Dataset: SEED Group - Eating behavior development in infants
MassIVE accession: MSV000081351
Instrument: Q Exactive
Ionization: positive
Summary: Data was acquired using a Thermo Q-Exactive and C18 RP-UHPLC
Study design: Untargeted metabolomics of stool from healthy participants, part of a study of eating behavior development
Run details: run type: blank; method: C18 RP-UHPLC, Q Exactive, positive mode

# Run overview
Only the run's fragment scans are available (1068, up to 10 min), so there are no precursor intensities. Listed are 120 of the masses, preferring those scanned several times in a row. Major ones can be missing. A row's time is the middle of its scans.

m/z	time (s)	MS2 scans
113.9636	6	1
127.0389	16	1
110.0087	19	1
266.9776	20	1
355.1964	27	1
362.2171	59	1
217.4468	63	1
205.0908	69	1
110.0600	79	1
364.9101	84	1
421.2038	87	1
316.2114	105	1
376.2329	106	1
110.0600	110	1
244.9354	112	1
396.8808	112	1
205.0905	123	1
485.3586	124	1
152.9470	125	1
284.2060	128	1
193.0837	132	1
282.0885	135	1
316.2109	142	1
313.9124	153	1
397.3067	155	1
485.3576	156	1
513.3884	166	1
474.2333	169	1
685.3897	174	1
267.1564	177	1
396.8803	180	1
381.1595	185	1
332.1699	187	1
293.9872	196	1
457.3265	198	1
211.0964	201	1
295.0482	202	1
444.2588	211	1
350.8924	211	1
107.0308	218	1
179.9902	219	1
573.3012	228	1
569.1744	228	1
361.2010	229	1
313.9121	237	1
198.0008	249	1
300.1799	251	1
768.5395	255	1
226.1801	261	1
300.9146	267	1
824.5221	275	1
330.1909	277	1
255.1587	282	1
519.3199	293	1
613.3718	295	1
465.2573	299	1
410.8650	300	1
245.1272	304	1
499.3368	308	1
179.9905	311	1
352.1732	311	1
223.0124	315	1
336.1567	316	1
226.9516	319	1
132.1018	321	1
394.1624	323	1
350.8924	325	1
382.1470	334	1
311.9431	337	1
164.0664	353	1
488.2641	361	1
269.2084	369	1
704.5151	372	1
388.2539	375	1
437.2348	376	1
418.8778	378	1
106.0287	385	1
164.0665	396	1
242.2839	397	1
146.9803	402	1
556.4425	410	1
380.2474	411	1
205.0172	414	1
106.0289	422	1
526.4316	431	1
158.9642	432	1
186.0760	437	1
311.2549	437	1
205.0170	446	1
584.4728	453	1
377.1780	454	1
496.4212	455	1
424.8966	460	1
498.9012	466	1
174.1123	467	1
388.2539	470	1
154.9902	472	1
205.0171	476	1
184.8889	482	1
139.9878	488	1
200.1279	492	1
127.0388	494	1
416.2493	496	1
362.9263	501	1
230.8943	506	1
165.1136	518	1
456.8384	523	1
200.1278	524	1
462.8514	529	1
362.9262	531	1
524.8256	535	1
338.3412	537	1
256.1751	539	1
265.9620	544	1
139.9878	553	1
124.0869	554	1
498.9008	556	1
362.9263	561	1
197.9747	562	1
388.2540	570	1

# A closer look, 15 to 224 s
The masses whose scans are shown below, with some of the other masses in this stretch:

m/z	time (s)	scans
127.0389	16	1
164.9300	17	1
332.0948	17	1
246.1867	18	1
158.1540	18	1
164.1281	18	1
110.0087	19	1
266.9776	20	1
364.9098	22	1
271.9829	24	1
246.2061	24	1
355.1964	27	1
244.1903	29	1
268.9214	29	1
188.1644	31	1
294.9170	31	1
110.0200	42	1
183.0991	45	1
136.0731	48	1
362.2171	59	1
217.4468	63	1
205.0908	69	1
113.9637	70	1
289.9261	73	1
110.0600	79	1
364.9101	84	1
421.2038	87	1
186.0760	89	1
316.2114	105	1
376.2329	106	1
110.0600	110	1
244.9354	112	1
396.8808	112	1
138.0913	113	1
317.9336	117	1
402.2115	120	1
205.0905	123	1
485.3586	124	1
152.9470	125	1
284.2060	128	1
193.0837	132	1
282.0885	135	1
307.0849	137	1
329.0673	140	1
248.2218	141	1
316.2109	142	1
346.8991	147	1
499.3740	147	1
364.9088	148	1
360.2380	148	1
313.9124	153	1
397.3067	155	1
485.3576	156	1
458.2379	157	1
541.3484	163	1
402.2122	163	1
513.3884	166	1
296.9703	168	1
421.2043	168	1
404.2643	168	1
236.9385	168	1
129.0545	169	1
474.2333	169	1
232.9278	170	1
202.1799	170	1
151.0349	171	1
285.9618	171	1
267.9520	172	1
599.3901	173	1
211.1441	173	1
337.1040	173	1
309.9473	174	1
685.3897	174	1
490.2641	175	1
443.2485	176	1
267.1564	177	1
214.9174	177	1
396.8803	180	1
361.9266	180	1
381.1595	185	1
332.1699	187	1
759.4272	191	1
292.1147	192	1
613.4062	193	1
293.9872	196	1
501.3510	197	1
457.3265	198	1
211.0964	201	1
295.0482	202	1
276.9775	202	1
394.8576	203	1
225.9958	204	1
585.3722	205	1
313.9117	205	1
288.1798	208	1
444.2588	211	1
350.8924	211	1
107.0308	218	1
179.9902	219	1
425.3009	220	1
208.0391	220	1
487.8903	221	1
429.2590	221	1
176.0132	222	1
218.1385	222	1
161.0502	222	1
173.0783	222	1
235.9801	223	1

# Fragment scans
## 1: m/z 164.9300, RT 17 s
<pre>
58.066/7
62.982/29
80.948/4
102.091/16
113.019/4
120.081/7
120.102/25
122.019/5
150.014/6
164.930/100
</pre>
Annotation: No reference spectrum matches. No formula scored well.

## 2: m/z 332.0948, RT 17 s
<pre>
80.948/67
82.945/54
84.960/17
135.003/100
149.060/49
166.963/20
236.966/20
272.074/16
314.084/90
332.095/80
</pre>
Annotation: Ion formula probably C11H19NNaO9+. Much of the strong signal is not assigned to this ion.

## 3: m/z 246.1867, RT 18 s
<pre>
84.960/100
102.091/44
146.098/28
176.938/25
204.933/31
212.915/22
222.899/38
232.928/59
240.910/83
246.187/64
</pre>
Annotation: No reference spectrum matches. No formula scored well. Fragments with one fitting formula: 102.091 C5H12NO+.

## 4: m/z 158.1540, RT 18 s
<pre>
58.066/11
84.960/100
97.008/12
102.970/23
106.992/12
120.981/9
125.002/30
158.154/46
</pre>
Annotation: Ion formula probably C9H20NO+. Much of the strong signal is not assigned to this ion.

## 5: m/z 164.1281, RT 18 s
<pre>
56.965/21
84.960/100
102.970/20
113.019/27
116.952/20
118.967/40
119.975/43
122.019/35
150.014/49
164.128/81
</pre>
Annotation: Ion formula C7H18NO3+; adduct and structure open. This scan alone may not settle the call. Much of the strong signal is not assigned to this ion.

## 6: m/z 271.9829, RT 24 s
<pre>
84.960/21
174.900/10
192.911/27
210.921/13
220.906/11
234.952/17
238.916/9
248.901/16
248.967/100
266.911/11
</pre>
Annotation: Reads as inorganic or metal-containing ion. Confidence 0.80.

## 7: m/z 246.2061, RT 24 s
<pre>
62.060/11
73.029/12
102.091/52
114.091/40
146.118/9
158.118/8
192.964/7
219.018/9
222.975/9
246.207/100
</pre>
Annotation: Likely formula C13H27NO3 ([M+H]+, ion C13H28NO3+). Confidence 0.79.
Peak formulas, by exact mass:
62.060: C2H8NO+
73.029: C3H5O2+
102.091: C5H12NO+
114.091: C6H12NO+
146.118: C7H16NO2+
158.118: C8H16NO2+ (loss of C5H12O)
246.207: precursor

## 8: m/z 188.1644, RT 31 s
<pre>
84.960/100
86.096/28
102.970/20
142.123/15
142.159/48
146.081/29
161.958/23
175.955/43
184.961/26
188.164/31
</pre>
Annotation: Likely formula C10H21NO2 ([M+H]+, ion C10H22NO2+). Much of the strong signal is not assigned to this ion.

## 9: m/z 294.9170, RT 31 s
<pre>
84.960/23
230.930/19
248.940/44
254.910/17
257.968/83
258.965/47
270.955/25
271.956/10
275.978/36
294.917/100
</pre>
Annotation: Reads as inorganic or metal-containing ion. Confidence 0.80.

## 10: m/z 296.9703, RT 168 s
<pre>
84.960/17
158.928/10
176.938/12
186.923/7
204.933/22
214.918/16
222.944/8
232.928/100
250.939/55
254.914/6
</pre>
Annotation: Reads as inorganic or metal-containing ion. Confidence 0.80.

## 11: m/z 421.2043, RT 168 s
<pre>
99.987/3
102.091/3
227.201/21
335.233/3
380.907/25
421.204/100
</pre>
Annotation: Ion formula probably C17H34NaO10+. Another ion of the same compound would help confirm this.

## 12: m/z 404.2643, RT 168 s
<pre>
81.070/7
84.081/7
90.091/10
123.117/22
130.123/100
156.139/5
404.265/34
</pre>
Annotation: Ion formula probably C20H38NO7+. Confidence 0.61.
Peak formulas, by exact mass:
81.070: C6H9+
84.081: C5H10N+
90.091: C4H12NO+
123.117: C9H15+
130.123: C7H16NO+
156.139: C9H18NO+
404.265: precursor

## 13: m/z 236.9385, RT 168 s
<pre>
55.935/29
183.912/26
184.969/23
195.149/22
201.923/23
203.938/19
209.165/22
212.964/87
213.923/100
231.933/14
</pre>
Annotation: Reads as inorganic or metal-containing ion. Confidence 0.80.

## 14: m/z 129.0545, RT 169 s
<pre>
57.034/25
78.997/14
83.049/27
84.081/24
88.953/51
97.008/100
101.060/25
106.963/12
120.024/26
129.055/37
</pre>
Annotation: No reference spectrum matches. No formula scored well. Mass differences fit CO to 101.060, CH2O2 to 83.049. Fragments with one fitting formula: 101.060 C5H9O2+, 83.049 C5H7O+, 57.034 C3H5O+.

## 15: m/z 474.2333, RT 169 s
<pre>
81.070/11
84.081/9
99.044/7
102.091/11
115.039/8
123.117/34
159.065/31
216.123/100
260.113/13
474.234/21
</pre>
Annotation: Ion formula probably C22H36NO10+. Confidence 0.70.
Peak formulas, by exact mass:
81.070: C6H9+
84.081: C5H10N+
99.044: C5H7O2+
102.091: C5H12NO+
115.039: C5H7O3+
123.117: C9H15+
159.065: C7H11O4+
216.123: C10H18NO4+
260.113: C11H18NO6+
474.234: precursor

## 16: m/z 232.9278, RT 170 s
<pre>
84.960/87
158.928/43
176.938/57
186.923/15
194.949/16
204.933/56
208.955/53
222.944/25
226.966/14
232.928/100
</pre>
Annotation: Reads as inorganic or metal-containing ion. Confidence 0.80.

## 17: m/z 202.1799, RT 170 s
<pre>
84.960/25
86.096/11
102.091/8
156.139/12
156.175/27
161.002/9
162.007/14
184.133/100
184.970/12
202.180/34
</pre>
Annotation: Likely formula C11H23NO2 ([M+H]+, ion C11H24NO2+). Much of the strong signal is not assigned to this ion.

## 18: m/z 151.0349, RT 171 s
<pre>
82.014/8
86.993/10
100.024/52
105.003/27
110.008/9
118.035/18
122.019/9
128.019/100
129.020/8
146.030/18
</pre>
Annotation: Reads as magnesium adduct ion (MgC5H7N2O2+). This scan alone may not settle the call. Confidence 0.77.

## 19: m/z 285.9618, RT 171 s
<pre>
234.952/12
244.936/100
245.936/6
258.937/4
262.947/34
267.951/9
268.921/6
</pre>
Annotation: Reads as inorganic or metal-containing ion. Confidence 0.80.

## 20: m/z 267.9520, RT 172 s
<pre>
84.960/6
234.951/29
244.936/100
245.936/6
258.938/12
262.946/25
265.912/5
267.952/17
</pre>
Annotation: Reads as inorganic or metal-containing ion. Confidence 0.80.

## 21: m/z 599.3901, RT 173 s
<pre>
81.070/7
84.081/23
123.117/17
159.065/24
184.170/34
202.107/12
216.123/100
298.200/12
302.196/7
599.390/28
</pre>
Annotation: Ion formula probably C31H55N2O9+. Confidence 0.67.
Peak formulas, by exact mass:
81.070: C6H9+
84.081: C5H10N+
123.117: C9H15+
159.065: C7H11O4+
184.170: C11H22NO+
202.107: C9H16NO4+
216.123: C10H18NO4+
298.200: C16H28NO4+
302.196: C15H28NO5+
599.390: precursor

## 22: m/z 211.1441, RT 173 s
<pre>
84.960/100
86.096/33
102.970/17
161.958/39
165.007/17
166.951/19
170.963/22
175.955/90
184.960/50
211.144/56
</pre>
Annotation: Ion formula probably C11H19N2O2+. Another ion of the same compound would help confirm this. Much of the strong signal is not assigned to this ion.

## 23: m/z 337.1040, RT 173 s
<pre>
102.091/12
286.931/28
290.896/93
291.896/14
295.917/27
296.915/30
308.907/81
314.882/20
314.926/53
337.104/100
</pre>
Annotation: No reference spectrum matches. No formula scored well. Fragments with one fitting formula: 102.091 C5H12NO+.

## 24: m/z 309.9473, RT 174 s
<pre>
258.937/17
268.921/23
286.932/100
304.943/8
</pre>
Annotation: Reads as inorganic or metal-containing ion. Confidence 0.80.

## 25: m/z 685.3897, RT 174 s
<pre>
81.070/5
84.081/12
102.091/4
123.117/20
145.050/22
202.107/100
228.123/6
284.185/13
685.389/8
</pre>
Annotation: Ion formula probably C34H57N2O12+. Confidence 0.67.
Possible structures for C34H56N2O12 [M+H]+ (probability):
CC1(C)CC(OC(=O)CCC(=O)OC2CC(C)(C)N(CCOC(=O)CCC(=O)O)C(C)(C)C2)CC(C)(C)N1CCOC(=O)CCC(=O)O (in silico) (0.19)
something else (0.81)
Peak formulas, by exact mass:
81.070: C6H9+
84.081: C5H10N+
102.091: C5H12NO+
123.117: C9H15+
145.050: C6H9O4+
202.107: C9H16NO4+
228.123: C11H18NO4+
284.185: C15H26NO4+
685.389: precursor

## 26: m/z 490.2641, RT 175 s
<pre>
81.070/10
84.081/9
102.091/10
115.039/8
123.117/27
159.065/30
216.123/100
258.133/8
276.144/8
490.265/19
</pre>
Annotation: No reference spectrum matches. Candidate ion formulas, none certain: C23H40NO10+ 0.86. Under C23H40NO10+: assigned ions: 276.144 C12H22NO6+, 258.133 C12H20NO5+, 216.123 C10H18NO4+, 159.065 C7H11O4+, 123.117 C9H15+, 115.039 C5H7O3+, 81.070 C6H9+.

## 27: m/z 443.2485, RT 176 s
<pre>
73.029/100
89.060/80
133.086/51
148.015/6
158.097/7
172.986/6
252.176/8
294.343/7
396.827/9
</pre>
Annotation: Likely formula C19H38O11 ([M+H]+, ion C19H39O11+). Confidence 0.75.
Possible structures for C19H38O11 [M+H]+ (probability):
O=COCCOCCOCCOCCOCCOCCOCCOCCOCCO (in silico) (0.17)
O=C(O)CCOCCOCCOCCOCCOCCOCCOCCOCCO (0.05)
something else (0.78)
Peak formulas, by exact mass:
73.029: C3H5O2+
89.060: C4H9O2+
133.086: C6H13O3+

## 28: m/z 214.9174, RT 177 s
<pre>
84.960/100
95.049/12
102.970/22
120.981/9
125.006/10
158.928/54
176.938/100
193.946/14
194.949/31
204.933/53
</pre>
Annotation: Reads as inorganic or metal-containing ion. Confidence 0.80.

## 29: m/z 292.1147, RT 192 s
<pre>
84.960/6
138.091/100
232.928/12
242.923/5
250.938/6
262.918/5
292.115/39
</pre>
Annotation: Ion formula probably C13H19NNaO5+. Another ion of the same compound would help confirm this. Confidence 0.59.
Peak formulas, by exact mass:
138.091: C8H12NO+
292.115: precursor

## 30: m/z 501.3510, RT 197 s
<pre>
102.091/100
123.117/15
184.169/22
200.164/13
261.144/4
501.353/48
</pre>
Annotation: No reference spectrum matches. Candidate ion formulas, none certain: C26H49N2O7+ 0.11. Fragments with one fitting formula: 123.117 C9H15+, 102.091 C5H12NO+.

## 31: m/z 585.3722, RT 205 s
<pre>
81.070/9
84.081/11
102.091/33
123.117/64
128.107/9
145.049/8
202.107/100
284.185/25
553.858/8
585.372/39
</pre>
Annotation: Ion formula probably C30H53N2O9+. Confidence 0.69.
Possible structures for C30H52N2O9 [M+H]+ (probability):
CC1(C)CC(OC(=O)CCC(=O)OC2CC(C)(C)N(CCOC(=O)CCC(=O)O)C(C)(C)C2)CC(C)(C)N1CCO (in silico) (0.10)
something else (0.90)
Peak formulas, by exact mass:
81.070: C6H9+
84.081: C5H10N+
102.091: C5H12NO+
123.117: C9H15+
128.107: C7H14NO+
145.049: C6H9O4+
202.107: C9H16NO4+
284.185: C15H26NO4+
585.372: precursor

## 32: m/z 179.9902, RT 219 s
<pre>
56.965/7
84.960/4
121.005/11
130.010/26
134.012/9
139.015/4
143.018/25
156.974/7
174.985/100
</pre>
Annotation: Reads as inorganic or metal-containing ion. This scan alone may not settle the call. Confidence 0.78.

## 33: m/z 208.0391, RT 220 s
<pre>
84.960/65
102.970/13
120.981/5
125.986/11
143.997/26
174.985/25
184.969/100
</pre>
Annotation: Reads as calcium adduct ion (CaC7H10N3O2+). Confidence 0.66.

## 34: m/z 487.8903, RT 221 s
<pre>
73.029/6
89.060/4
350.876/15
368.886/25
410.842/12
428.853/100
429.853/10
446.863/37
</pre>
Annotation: Reads as inorganic or metal-containing ion. Confidence 0.80.

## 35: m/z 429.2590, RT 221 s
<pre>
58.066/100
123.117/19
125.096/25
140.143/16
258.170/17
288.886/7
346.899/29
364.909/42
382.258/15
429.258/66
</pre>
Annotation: Likely formula C21H36N2O7 ([M+H]+, ion C21H37N2O7+). This scan alone may not settle the call. Confidence 0.78.
Peak formulas, by exact mass:
58.066: C3H8N+
123.117: C9H15+
125.096: C8H13O+
140.143: C9H18N+
258.170: C13H24NO4+
429.258: precursor

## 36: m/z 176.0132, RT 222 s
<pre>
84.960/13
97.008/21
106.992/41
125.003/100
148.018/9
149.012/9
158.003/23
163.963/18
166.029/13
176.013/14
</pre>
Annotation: Reads as calcium adduct ion (CaC6H6N3O+). Confidence 0.83.

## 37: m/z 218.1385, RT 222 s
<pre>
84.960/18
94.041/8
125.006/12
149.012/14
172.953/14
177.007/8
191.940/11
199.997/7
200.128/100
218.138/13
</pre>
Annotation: Ion formula probably C10H20NO4+. Confidence 0.86.
Peak formulas, by exact mass:
200.128: C10H18NO3+ (loss of H2O)
218.138: precursor

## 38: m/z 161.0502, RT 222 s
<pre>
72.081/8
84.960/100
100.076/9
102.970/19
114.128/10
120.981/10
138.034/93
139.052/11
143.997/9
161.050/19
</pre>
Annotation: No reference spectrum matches. No formula scored well. Fragments with one fitting formula: 100.076 C5H10NO+.

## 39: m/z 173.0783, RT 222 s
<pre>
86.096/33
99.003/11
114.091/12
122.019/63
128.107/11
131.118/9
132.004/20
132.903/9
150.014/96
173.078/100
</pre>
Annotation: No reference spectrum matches. No formula scored well.

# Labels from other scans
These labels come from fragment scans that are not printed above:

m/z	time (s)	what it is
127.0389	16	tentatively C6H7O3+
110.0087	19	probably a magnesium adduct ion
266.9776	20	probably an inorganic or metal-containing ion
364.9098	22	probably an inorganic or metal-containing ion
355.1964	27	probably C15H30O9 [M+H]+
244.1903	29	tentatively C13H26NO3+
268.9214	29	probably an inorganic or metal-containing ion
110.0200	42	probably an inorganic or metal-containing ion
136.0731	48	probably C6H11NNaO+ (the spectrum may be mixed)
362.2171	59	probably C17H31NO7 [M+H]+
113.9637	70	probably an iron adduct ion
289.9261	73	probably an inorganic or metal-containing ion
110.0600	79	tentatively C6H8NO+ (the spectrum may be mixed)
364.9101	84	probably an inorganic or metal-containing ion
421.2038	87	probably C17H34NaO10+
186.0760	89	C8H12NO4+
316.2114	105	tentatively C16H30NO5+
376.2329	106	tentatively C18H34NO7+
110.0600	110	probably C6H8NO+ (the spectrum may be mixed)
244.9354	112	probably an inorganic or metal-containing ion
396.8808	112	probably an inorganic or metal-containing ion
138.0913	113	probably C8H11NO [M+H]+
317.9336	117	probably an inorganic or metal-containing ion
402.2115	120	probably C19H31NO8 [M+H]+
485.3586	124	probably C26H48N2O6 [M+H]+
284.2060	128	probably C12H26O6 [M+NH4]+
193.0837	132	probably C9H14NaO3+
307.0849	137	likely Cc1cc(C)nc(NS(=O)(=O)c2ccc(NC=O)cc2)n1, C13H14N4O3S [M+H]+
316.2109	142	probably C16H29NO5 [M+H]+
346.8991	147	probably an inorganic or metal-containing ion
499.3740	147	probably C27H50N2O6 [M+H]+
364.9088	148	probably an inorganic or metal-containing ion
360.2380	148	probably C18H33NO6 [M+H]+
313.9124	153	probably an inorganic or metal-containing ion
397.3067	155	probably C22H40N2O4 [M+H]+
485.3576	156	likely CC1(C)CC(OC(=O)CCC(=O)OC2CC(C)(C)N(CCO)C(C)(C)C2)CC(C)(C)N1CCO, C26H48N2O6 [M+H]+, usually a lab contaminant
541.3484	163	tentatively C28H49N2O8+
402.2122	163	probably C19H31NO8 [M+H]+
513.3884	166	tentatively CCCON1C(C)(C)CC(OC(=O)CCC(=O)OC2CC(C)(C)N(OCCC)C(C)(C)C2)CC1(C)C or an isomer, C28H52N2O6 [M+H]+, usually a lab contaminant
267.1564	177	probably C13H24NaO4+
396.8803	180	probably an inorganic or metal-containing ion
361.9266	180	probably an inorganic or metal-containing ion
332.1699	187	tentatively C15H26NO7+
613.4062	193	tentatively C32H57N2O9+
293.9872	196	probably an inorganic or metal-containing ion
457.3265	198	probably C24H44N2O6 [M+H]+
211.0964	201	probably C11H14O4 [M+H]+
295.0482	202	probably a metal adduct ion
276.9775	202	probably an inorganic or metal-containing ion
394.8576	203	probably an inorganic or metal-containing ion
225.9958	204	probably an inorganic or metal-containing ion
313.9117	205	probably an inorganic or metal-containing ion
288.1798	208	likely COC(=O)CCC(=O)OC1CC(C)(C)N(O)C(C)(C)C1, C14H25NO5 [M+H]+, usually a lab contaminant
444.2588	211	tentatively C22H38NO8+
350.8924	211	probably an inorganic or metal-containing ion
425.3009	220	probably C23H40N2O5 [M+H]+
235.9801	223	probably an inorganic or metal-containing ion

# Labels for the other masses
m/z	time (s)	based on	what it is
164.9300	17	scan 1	unlabelled
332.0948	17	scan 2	tentatively C11H19NNaO9+ (the spectrum may be mixed)
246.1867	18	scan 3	unlabelled
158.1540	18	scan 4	tentatively C9H20NO+ (the spectrum may be mixed)
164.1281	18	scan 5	probably C7H18NO3+ (the spectrum may be mixed)
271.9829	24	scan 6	probably an inorganic or metal-containing ion
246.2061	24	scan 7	probably C13H27NO3 [M+H]+
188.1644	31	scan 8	probably C10H21NO2 [M+H]+ (the spectrum may be mixed)
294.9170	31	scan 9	probably an inorganic or metal-containing ion
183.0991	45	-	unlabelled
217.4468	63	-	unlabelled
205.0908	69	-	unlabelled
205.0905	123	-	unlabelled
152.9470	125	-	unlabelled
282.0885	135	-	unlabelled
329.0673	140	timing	probably [M+Na]+ of the molecule that gives 307.0849 (likely Cc1cc(C)nc(NS(=O)(=O)c2ccc(NC=O)cc2)n1)
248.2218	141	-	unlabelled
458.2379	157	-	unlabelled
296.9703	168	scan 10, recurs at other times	probably an inorganic or metal-containing ion (perhaps background, or a peak's tail)
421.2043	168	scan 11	tentatively C17H34NaO10+
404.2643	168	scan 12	tentatively C20H38NO7+
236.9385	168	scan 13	probably an inorganic or metal-containing ion
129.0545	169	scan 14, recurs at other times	unlabelled (perhaps background, or a peak's tail)
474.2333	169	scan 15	tentatively C22H36NO10+
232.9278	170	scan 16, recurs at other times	probably an inorganic or metal-containing ion (perhaps background, or a peak's tail)
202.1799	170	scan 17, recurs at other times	probably C11H23NO2 [M+H]+ (the spectrum may be mixed) (perhaps background, or a peak's tail)
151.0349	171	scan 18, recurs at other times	probably a magnesium adduct ion (perhaps background, or a peak's tail)
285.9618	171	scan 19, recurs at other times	probably an inorganic or metal-containing ion (perhaps background, or a peak's tail)
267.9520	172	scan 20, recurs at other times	probably an inorganic or metal-containing ion (perhaps background, or a peak's tail)
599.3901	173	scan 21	tentatively C31H55N2O9+
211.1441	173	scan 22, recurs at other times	tentatively C11H19N2O2+ (the spectrum may be mixed) (perhaps background, or a peak's tail)
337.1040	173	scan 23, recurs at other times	unlabelled (perhaps background, or a peak's tail)
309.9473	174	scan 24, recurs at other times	probably an inorganic or metal-containing ion (perhaps background, or a peak's tail)
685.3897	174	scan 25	tentatively C34H57N2O12+
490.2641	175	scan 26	unlabelled
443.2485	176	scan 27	probably C19H38O11 [M+H]+
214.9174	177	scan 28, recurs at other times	probably an inorganic or metal-containing ion (perhaps background, or a peak's tail)
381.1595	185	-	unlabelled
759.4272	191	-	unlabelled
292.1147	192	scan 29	tentatively C13H19NNaO5+
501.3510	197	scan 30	unlabelled
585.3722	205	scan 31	tentatively C30H53N2O9+
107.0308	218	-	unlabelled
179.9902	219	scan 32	probably an inorganic or metal-containing ion
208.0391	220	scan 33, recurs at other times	probably a calcium adduct ion (perhaps background, or a peak's tail)
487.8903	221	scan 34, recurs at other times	probably an inorganic or metal-containing ion (perhaps background, or a peak's tail)
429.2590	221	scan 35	probably C21H36N2O7 [M+H]+
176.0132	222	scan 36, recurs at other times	probably a calcium adduct ion (perhaps background, or a peak's tail)
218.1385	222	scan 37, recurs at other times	tentatively C10H20NO4+ (perhaps background, or a peak's tail)
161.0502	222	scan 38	unlabelled
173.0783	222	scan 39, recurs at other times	unlabelled (perhaps background, or a peak's tail)

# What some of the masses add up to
- At 137 s, 2 masses probably come from one molecule, likely Cc1cc(C)nc(NS(=O)(=O)c2ccc(NC=O)cc2)n1 (C13H14N4O3S): 307.0849 [M+H]+ and 329.0673 [M+Na]+.